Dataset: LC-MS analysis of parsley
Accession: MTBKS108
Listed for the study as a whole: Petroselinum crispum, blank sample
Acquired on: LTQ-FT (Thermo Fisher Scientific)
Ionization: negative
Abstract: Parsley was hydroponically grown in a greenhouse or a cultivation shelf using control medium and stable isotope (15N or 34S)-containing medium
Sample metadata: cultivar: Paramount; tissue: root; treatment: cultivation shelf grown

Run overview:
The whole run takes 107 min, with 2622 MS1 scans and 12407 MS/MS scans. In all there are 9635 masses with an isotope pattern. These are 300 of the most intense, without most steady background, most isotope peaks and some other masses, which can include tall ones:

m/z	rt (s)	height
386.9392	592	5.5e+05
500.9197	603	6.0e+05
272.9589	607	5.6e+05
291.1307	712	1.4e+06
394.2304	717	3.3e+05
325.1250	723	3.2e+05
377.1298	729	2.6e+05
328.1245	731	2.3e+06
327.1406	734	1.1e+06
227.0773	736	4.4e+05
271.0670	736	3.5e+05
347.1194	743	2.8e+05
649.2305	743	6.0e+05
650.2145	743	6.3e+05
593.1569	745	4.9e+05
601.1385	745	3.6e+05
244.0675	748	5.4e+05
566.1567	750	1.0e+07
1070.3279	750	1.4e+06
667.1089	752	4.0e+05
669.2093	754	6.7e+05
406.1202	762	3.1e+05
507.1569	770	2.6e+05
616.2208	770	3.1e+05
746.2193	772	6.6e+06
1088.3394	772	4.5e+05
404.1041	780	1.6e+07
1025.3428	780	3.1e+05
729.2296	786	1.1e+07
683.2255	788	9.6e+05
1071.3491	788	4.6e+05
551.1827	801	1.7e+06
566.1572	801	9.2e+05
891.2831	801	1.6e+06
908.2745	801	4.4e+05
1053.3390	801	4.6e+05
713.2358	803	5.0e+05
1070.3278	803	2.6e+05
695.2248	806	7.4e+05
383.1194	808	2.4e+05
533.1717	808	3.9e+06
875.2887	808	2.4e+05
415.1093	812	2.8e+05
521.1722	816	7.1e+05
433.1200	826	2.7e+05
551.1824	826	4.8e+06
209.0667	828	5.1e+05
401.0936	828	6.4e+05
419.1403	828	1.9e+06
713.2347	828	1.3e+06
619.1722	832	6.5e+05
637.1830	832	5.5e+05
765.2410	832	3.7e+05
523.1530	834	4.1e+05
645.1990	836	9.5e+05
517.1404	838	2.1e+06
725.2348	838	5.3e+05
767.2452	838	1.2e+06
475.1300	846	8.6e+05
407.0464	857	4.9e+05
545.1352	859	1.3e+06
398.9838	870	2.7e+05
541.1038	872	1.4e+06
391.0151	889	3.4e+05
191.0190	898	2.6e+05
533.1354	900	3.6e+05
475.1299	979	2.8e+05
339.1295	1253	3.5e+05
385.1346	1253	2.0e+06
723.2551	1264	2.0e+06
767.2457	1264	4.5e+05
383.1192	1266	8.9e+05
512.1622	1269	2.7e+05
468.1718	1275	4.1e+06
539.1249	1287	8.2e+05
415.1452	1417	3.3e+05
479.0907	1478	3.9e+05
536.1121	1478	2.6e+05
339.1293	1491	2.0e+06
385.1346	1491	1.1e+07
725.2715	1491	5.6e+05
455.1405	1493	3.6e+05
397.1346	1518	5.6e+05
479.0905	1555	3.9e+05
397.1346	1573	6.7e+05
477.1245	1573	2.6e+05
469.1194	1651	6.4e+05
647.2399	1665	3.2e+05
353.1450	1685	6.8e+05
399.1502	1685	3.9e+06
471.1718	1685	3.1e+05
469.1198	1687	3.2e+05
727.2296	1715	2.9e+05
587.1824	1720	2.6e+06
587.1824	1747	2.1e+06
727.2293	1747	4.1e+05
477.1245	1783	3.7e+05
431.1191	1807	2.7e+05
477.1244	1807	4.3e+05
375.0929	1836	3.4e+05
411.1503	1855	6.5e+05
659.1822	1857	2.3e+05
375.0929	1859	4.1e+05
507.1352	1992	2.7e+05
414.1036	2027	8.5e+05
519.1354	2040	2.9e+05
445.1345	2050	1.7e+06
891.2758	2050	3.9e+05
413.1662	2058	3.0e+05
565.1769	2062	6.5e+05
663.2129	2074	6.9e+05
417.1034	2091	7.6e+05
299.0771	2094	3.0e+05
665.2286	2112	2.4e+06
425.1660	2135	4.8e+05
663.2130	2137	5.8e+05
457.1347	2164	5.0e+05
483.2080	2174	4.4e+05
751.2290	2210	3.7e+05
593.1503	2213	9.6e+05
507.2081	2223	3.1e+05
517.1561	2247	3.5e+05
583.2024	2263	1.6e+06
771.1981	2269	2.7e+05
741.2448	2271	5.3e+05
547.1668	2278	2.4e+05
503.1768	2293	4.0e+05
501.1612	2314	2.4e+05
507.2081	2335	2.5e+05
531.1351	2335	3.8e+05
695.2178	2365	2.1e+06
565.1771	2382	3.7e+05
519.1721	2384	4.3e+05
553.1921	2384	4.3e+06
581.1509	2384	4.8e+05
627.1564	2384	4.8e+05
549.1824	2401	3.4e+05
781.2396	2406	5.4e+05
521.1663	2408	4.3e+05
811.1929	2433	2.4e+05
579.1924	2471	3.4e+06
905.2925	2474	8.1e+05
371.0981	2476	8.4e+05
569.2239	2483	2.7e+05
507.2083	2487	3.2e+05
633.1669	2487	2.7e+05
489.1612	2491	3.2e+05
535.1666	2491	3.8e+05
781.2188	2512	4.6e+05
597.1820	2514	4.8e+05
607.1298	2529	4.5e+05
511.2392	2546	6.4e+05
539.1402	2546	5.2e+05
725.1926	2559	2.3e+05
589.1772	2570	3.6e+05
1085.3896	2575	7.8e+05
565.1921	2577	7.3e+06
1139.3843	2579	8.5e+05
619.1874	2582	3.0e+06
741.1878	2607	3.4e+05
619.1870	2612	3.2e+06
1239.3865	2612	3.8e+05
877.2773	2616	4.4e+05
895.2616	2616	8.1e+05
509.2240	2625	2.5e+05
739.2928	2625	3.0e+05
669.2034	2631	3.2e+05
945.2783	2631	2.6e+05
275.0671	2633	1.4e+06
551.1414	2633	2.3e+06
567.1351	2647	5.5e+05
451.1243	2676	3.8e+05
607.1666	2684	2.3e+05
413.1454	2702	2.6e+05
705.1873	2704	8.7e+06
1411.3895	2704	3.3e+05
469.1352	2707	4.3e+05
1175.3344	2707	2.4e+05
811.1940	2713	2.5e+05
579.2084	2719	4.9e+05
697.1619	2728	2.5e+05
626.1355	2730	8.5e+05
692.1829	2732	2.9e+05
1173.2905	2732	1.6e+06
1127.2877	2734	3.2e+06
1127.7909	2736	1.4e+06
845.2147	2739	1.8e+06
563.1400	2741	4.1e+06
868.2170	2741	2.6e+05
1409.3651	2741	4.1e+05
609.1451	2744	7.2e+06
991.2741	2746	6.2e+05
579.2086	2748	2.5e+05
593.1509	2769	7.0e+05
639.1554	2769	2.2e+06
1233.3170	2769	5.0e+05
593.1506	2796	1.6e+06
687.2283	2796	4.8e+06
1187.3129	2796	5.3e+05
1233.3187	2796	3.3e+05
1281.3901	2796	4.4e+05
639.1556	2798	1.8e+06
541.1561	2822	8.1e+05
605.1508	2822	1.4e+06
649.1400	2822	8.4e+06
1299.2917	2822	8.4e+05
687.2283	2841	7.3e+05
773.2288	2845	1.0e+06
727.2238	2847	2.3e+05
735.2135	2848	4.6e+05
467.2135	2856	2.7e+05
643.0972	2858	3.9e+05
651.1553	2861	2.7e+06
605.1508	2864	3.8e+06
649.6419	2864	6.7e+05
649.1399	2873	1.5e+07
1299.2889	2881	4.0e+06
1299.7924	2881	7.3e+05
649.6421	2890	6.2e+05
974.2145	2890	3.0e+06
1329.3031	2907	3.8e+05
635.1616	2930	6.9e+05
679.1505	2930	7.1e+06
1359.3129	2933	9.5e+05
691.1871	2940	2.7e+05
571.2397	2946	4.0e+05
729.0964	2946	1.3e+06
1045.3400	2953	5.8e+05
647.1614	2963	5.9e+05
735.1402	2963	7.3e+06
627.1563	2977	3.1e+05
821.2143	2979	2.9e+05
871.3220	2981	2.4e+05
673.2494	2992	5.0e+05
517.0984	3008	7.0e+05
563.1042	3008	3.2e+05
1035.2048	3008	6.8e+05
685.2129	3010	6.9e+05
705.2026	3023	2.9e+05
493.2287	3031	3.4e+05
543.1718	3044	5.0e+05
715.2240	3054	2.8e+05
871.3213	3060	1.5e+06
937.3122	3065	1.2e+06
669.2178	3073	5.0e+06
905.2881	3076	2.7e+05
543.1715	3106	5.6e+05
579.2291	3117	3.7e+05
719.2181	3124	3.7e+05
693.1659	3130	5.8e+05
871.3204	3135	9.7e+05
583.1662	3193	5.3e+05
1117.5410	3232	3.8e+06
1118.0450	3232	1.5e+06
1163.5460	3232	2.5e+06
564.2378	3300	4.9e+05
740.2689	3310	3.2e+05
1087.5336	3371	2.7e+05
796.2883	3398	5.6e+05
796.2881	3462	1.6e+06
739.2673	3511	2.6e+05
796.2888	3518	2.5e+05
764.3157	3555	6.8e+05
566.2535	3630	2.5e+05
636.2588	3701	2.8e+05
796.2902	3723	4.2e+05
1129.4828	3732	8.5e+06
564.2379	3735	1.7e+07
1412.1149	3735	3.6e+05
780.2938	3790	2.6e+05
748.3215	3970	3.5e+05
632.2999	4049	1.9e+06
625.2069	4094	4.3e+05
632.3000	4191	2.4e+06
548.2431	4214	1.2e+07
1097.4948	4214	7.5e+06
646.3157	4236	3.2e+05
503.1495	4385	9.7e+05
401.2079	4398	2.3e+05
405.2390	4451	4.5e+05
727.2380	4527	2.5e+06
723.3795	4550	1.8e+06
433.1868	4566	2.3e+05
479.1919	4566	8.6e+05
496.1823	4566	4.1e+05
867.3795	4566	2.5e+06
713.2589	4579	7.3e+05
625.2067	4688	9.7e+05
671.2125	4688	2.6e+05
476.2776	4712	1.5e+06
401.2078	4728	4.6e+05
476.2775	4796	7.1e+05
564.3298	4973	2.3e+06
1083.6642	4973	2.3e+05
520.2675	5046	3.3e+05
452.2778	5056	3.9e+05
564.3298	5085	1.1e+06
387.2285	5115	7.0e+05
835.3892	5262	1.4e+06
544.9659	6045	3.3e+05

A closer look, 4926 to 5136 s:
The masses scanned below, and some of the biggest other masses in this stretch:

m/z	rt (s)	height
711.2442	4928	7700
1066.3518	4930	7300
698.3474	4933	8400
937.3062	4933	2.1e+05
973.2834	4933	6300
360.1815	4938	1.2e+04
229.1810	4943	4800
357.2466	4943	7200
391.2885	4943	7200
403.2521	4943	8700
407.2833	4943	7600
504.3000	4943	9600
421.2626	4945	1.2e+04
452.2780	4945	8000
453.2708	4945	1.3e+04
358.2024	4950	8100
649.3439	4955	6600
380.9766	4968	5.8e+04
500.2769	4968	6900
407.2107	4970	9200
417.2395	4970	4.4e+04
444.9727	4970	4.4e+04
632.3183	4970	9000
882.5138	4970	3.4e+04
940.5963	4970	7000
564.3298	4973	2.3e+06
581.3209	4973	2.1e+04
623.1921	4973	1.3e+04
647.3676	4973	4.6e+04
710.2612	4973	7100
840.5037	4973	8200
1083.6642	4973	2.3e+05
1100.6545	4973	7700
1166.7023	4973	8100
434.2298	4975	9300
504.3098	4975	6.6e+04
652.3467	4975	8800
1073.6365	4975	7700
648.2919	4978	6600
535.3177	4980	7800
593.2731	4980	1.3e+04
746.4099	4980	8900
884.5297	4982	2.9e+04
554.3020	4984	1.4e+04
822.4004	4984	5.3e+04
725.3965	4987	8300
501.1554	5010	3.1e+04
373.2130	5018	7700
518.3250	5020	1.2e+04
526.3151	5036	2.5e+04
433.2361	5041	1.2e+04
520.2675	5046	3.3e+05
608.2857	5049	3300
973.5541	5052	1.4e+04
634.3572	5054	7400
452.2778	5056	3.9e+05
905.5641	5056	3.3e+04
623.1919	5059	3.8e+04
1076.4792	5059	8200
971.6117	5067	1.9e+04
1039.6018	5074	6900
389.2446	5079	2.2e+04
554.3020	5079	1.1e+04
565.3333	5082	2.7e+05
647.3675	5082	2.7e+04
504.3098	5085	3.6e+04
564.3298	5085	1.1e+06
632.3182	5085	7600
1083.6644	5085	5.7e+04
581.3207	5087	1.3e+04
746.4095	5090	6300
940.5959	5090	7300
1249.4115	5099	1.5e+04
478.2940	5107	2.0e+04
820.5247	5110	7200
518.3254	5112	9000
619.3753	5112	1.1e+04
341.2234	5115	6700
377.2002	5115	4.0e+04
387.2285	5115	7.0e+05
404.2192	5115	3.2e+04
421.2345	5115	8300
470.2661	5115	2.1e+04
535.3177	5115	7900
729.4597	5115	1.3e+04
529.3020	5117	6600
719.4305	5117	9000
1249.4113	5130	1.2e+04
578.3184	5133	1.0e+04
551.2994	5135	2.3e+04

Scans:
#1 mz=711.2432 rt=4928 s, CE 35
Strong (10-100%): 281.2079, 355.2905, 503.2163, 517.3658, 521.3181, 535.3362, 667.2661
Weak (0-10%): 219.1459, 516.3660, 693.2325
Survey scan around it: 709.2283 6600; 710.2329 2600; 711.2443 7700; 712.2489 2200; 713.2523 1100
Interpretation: Best ion formula, uncertain: C40H39O12-. This scan alone may not settle the call. Much of the strong signal is not assigned to this ion.

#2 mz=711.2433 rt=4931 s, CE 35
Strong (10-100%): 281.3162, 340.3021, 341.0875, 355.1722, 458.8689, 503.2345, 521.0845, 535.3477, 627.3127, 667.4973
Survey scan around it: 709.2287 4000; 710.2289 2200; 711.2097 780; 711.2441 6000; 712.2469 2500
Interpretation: Best ion formula, uncertain: C40H39O12-. This scan alone may not settle the call. Much of the strong signal is not assigned to this ion.

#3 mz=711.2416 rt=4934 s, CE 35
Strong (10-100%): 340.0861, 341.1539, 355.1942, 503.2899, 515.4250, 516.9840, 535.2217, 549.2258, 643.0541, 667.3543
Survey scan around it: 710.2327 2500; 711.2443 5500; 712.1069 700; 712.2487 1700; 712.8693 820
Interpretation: Best ion formula, uncertain: C40H39O12-. This scan alone may not settle the call.

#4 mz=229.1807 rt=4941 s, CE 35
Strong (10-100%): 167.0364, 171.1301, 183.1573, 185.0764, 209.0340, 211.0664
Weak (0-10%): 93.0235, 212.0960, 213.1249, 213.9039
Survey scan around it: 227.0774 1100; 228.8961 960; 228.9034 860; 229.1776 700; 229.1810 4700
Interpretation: Best ion formula, uncertain: C13H25O3-. Much of the strong signal is not assigned to this ion.

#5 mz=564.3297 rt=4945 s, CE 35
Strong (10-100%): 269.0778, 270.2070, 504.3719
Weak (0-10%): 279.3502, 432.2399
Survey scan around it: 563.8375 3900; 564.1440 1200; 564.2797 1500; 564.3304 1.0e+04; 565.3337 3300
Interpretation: Best ion formula, uncertain: C27H51NO9P-. This ion alone may not settle the call. Much of the strong signal is not assigned to this ion.

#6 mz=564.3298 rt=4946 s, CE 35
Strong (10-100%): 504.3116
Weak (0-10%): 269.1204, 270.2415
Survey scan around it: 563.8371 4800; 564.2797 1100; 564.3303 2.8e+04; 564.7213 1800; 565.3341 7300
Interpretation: Best ion formula, uncertain: C27H51NO9P-. This ion alone may not settle the call.
Fragment ions:
  504.3116 C25H47NO7P- loss of C2H4O2

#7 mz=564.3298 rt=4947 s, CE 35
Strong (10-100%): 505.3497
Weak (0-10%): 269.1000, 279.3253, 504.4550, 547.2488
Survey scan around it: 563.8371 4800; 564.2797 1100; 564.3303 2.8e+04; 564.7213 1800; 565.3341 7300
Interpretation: Best ion formula, uncertain: C27H51NO9P-. This ion alone may not settle the call. Much of the strong signal is not assigned to this ion.

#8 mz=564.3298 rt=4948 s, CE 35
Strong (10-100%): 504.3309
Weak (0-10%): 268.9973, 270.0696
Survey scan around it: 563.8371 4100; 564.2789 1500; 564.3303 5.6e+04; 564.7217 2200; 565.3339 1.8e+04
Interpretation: Best ion formula, uncertain: C27H51NO9P-. This ion alone may not settle the call.

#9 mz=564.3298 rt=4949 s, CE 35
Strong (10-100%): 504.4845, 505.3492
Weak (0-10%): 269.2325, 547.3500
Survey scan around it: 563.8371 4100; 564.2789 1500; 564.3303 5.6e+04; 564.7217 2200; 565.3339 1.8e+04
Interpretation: Best ion formula, uncertain: C27H51NO9P-. This ion alone may not settle the call. Much of the strong signal is not assigned to this ion.

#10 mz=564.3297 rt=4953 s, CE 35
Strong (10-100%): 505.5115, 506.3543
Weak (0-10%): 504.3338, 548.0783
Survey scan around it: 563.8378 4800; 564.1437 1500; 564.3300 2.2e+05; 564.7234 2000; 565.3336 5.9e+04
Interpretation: Best ion formula, uncertain: C27H51NO9P-. This ion alone may not settle the call. Much of the strong signal is not assigned to this ion.

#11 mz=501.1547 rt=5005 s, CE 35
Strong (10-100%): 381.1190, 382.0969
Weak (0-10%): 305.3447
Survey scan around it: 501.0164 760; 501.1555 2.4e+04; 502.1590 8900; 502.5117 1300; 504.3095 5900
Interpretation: Ranked ion formulas (unconfirmed): C21H29N2O10S- 0.38.

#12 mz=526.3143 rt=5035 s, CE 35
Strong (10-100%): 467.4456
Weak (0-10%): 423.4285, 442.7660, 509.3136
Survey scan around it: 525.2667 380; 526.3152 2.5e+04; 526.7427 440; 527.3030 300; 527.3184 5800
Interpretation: Best ion formula, uncertain: C24H49NO9P-. This scan alone may not settle the call. Much of the strong signal is not assigned to this ion.

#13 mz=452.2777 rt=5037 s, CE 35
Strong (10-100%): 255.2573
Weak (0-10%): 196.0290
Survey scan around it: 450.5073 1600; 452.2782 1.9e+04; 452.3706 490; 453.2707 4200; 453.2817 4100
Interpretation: Best ion formula, uncertain: C21H43NO7P-.

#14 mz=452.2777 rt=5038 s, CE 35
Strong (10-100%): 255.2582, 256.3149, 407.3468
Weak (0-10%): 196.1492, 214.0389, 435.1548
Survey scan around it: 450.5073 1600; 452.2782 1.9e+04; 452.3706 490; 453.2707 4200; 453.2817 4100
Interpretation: Best ion formula, uncertain: C21H43NO7P-. This scan alone may not settle the call.

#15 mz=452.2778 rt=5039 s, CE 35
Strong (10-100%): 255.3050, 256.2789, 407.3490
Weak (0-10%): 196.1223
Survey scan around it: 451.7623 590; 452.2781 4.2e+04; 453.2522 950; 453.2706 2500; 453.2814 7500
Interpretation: Best ion formula, uncertain: C21H43NO7P-.
Fragment ions:
  255.3050 C18H39-

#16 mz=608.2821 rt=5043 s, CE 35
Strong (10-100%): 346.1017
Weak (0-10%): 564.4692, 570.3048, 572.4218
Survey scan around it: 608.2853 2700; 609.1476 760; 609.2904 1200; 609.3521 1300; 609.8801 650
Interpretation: Ranked ion formulas (unconfirmed): C29H42N3O11- 0.09.

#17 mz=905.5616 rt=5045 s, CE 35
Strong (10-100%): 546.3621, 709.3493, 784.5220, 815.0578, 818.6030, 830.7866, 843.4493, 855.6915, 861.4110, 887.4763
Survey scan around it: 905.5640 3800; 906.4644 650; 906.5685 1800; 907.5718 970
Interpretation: Best ion formula, uncertain: C42H87N2O14P2-. This ion alone may not settle the call. Much of the strong signal is not assigned to this ion.

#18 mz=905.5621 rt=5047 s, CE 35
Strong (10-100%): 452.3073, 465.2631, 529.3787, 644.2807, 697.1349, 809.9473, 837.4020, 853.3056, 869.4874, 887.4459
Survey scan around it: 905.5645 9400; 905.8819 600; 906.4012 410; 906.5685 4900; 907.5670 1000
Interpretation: Best ion formula, uncertain: C42H87N2O14P2-. This ion alone may not settle the call. Much of the strong signal is not assigned to this ion.

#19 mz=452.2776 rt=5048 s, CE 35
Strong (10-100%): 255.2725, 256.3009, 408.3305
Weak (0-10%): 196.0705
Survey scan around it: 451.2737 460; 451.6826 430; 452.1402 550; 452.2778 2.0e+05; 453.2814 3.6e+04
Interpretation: Best ion formula, uncertain: C21H43NO7P-. Class: Glycerophospholipids.
Fragment ions:
  256.3009 C17H38N-

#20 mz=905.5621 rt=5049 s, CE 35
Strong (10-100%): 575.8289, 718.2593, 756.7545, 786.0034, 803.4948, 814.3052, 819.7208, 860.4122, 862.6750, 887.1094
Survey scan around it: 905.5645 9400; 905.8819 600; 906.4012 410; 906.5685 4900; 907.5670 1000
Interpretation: Best ion formula, uncertain: C42H87N2O14P2-. This ion alone may not settle the call. Much of the strong signal is not assigned to this ion.

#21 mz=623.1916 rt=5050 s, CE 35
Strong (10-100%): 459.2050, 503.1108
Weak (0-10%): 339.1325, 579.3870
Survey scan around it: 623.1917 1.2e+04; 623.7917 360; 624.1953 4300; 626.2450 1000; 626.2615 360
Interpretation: Best ion formula, uncertain: C36H31O10-. This scan alone may not settle the call.

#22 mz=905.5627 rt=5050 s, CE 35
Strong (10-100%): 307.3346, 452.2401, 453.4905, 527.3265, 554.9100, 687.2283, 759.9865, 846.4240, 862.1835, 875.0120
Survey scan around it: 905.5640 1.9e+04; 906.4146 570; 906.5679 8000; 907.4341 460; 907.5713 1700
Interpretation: Best ion formula, uncertain: C42H87N2O14P2-. This ion alone may not settle the call. Much of the strong signal is not assigned to this ion.

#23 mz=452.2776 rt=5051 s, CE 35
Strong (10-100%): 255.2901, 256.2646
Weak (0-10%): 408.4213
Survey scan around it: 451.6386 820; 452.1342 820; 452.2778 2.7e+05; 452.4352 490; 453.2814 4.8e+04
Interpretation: Tentatively the lipid LPE 16:0 (C21H44NO7P, [M-H]-). This scan alone may not settle the call.
Fragment ions:
  256.2646 C16H34NO-

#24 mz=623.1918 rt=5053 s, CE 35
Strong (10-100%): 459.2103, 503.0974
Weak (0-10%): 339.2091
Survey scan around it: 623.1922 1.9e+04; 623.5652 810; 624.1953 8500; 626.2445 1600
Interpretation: Best ion formula, uncertain: C36H31O10-. This scan alone may not settle the call.
Fragment ions:
  503.0974 C27H19O10-

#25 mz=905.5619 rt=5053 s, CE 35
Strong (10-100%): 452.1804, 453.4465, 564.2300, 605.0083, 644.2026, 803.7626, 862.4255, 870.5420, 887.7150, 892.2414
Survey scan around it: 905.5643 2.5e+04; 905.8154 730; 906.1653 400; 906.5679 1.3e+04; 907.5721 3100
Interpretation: Best ion formula, uncertain: C42H87N2O14P2-. This ion alone may not settle the call. Much of the strong signal is not assigned to this ion.

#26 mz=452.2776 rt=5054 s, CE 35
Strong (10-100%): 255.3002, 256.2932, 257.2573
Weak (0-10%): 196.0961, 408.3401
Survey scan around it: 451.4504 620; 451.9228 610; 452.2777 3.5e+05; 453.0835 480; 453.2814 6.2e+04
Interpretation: Best ion formula, uncertain: C21H43NO7P-. This scan alone may not settle the call. Much of the strong signal is not assigned to this ion.

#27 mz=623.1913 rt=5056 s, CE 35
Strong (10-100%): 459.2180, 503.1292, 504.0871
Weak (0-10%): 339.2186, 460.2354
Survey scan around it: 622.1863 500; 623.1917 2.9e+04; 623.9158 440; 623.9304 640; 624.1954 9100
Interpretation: Best ion formula, uncertain: C36H31O10-. This scan alone may not settle the call.
Fragment ions:
  504.0871 C30H16O8-•
  503.1292 C35H19O4-

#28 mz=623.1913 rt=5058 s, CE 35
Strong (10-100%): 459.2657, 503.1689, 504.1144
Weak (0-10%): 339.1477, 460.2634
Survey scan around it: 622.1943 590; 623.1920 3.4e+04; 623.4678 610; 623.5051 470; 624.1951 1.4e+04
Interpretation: Best ion formula, uncertain: C36H31O10-.

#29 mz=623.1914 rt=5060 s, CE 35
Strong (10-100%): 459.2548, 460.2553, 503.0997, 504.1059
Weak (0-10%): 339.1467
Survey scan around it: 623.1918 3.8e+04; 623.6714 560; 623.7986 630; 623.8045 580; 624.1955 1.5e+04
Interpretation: Best ion formula, uncertain: C36H31O10-.
Fragment ions:
  503.0997 C27H19O10-

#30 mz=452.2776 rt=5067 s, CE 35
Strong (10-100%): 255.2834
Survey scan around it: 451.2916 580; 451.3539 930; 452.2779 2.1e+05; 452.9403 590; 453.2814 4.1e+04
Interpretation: Best ion formula, uncertain: C21H43NO7P-. This scan alone may not settle the call.

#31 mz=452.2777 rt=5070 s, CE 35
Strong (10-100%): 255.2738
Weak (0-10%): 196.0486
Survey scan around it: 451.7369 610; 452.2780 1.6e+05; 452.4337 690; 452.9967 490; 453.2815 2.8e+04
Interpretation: Best ion formula, uncertain: C21H43NO7P-. This scan alone may not settle the call.

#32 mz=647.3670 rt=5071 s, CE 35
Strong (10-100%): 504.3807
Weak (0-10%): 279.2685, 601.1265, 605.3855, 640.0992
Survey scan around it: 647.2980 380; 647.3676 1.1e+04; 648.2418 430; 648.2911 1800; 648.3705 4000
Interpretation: Ranked ion formulas (unconfirmed): C32H55O13- 0.12.

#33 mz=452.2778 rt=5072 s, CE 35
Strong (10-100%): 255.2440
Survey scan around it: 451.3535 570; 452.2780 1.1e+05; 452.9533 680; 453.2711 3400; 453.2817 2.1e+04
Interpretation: Best ion formula, uncertain: C21H43NO7P-. This scan alone may not settle the call.

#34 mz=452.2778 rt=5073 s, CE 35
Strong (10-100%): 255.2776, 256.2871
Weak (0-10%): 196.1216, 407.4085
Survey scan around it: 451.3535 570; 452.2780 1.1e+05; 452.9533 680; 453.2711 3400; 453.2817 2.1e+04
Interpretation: Best ion formula, uncertain: C21H43NO7P-. This scan alone may not settle the call.

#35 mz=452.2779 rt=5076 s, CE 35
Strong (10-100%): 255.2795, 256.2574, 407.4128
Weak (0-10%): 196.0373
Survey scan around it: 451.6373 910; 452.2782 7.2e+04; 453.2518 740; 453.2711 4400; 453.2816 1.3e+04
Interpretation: Best ion formula, uncertain: C21H43NO7P-. This scan alone may not settle the call.

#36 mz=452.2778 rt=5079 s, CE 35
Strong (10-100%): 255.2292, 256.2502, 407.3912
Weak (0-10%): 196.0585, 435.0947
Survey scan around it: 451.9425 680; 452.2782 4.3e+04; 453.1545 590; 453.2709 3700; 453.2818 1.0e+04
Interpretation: Tentatively the lipid LPE 16:0 (C21H44NO7P, [M-H]-).

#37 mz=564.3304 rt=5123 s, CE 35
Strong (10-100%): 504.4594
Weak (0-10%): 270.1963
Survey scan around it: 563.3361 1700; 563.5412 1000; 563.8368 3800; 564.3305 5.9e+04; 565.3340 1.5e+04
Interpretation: Best ion formula, uncertain: C27H51NO9P-. This scan alone may not settle the call. Much of the strong signal is not assigned to this ion.

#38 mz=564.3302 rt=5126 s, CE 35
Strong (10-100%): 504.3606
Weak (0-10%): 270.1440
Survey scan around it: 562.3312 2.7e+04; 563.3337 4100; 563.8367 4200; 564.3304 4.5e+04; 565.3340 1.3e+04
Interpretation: Best ion formula, uncertain: C27H51NO9P-. This scan alone may not settle the call. Much of the strong signal is not assigned to this ion.

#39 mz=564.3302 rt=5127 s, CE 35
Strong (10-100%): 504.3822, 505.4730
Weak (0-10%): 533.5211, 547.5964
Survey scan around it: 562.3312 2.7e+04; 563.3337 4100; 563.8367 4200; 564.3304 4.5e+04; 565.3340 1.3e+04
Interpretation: Best ion formula, uncertain: C27H51NO9P-. This scan alone may not settle the call. Much of the strong signal is not assigned to this ion.

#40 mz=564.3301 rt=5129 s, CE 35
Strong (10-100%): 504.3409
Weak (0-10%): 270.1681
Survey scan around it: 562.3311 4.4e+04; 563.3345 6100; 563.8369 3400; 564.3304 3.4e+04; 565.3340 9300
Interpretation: Best ion formula, uncertain: C27H51NO9P-. This scan alone may not settle the call. Much of the strong signal is not assigned to this ion.

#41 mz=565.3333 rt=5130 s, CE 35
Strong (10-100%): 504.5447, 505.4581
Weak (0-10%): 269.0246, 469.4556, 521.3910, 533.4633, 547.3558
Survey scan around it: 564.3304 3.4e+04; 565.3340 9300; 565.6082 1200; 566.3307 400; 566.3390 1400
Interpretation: Best ion formula, uncertain: C27H51NO9P-. What was isolated is the M+1 isotope of that ion.

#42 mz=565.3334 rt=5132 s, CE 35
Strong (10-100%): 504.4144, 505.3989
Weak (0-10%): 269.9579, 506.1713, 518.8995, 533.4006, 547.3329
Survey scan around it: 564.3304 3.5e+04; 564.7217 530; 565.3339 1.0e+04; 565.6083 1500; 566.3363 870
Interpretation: Best ion formula, uncertain: C27H51NO9P-. What was isolated is the M+1 isotope of that ion.

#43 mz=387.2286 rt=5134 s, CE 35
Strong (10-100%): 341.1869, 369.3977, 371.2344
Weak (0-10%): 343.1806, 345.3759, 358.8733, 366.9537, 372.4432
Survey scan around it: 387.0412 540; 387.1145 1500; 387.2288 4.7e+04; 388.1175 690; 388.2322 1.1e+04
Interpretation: Best ion formula, uncertain: C22H31N2O4-.
Fragment ions:
  341.1869 C20H25N2O3- loss of C2H6O

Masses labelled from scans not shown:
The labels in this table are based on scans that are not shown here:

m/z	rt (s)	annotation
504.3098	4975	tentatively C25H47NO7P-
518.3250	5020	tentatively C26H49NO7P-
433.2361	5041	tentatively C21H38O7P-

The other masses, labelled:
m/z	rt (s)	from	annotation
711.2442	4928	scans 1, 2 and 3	tentatively C40H39O12- (the spectrum may be mixed)
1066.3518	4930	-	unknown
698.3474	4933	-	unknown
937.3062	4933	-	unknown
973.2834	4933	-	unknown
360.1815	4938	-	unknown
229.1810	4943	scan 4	tentatively C13H25O3- (the spectrum may be mixed)
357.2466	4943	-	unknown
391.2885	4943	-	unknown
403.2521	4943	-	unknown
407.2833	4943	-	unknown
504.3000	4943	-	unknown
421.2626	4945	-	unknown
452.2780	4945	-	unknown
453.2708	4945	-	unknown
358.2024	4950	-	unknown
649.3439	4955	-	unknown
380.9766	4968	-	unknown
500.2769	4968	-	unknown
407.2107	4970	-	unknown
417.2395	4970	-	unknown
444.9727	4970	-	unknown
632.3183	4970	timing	probably [M+HCOO+HCOONa]- of the molecule that gives 564.3298 (tentatively C26H50NO7P)
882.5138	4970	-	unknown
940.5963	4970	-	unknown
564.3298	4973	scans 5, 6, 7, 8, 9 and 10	tentatively C27H51NO9P- (the spectrum may be mixed), which with 581.3209 and 632.3183 fits [M+HCOO]- of C26H50NO7P
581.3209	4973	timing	probably [M+NO3]- of the molecule that gives 564.3298 (tentatively C26H50NO7P)
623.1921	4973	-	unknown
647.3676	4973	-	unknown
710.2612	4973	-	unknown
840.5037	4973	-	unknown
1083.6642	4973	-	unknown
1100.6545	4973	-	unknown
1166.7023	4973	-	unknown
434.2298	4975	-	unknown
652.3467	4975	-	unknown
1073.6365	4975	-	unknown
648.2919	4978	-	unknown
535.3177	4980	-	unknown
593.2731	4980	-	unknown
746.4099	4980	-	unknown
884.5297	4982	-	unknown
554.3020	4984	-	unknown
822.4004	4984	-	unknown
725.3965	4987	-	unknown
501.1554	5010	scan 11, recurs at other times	unknown (perhaps background, or a peak's tail)
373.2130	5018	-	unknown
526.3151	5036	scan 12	tentatively C24H49NO9P- (the spectrum may be mixed)
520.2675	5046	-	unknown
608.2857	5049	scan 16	unknown
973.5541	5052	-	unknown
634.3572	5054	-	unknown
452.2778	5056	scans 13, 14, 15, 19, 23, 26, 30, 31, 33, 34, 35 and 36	tentatively LPE 16:0, C21H44NO7P [M-H]-
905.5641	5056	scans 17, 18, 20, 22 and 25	tentatively C42H87N2O14P2- (the spectrum may be mixed)
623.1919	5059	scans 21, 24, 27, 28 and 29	tentatively C36H31O10-
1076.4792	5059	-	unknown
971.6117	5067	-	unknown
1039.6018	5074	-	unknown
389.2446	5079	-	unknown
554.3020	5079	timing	probably [M+Cl]- of the molecule that gives 564.3298 (tentatively C26H50NO7P)
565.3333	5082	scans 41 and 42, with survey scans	probably an isotope peak of 564.3298
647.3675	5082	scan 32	unknown
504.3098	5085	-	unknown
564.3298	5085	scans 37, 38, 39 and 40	tentatively C27H51NO9P- (the spectrum may be mixed), which with 554.3020, 581.3207 and 632.3182 fits [M+HCOO]- of C26H50NO7P
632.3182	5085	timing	probably [M+HCOO+HCOONa]- of the molecule that gives 564.3298 (tentatively C26H50NO7P)
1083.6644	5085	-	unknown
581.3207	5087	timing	probably [M+NO3]- of the molecule that gives 564.3298 (tentatively C26H50NO7P)
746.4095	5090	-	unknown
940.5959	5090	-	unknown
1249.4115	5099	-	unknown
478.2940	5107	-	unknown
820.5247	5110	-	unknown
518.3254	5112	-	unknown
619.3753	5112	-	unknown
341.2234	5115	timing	probably [M-H]- of the molecule that gives 387.2285 (tentatively C21H30N2O2)
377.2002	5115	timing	probably [M+Cl]- of the molecule that gives 387.2285 (tentatively C21H30N2O2)
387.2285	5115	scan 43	tentatively C22H31N2O4-, which with 341.2234, 377.2002 and 404.2192 fits [M+HCOO]- of C21H30N2O2
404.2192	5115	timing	probably [M+NO3]- of the molecule that gives 387.2285 (tentatively C21H30N2O2)
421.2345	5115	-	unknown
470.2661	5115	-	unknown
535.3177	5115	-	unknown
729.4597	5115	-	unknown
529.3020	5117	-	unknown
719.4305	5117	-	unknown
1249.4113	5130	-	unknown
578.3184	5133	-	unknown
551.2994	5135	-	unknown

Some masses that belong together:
- At 4973 s, 3 masses probably come from one molecule, C26H50NO7P: 564.3298 [M+HCOO]-, 581.3209 [M+NO3]- and 632.3183 [M+HCOO+HCOONa]-.
- At 5085 s, 4 masses probably come from one molecule, C26H50NO7P: 564.3298 [M+HCOO]-, 554.3020 [M+Cl]-, 581.3207 [M+NO3]- and 632.3182 [M+HCOO+HCOONa]-.
- At 5115 s, 4 masses probably come from one molecule, C21H30N2O2: 387.2285 [M+HCOO]-, 341.2234 [M-H]-, 377.2002 [M+Cl]- and 404.2192 [M+NO3]-.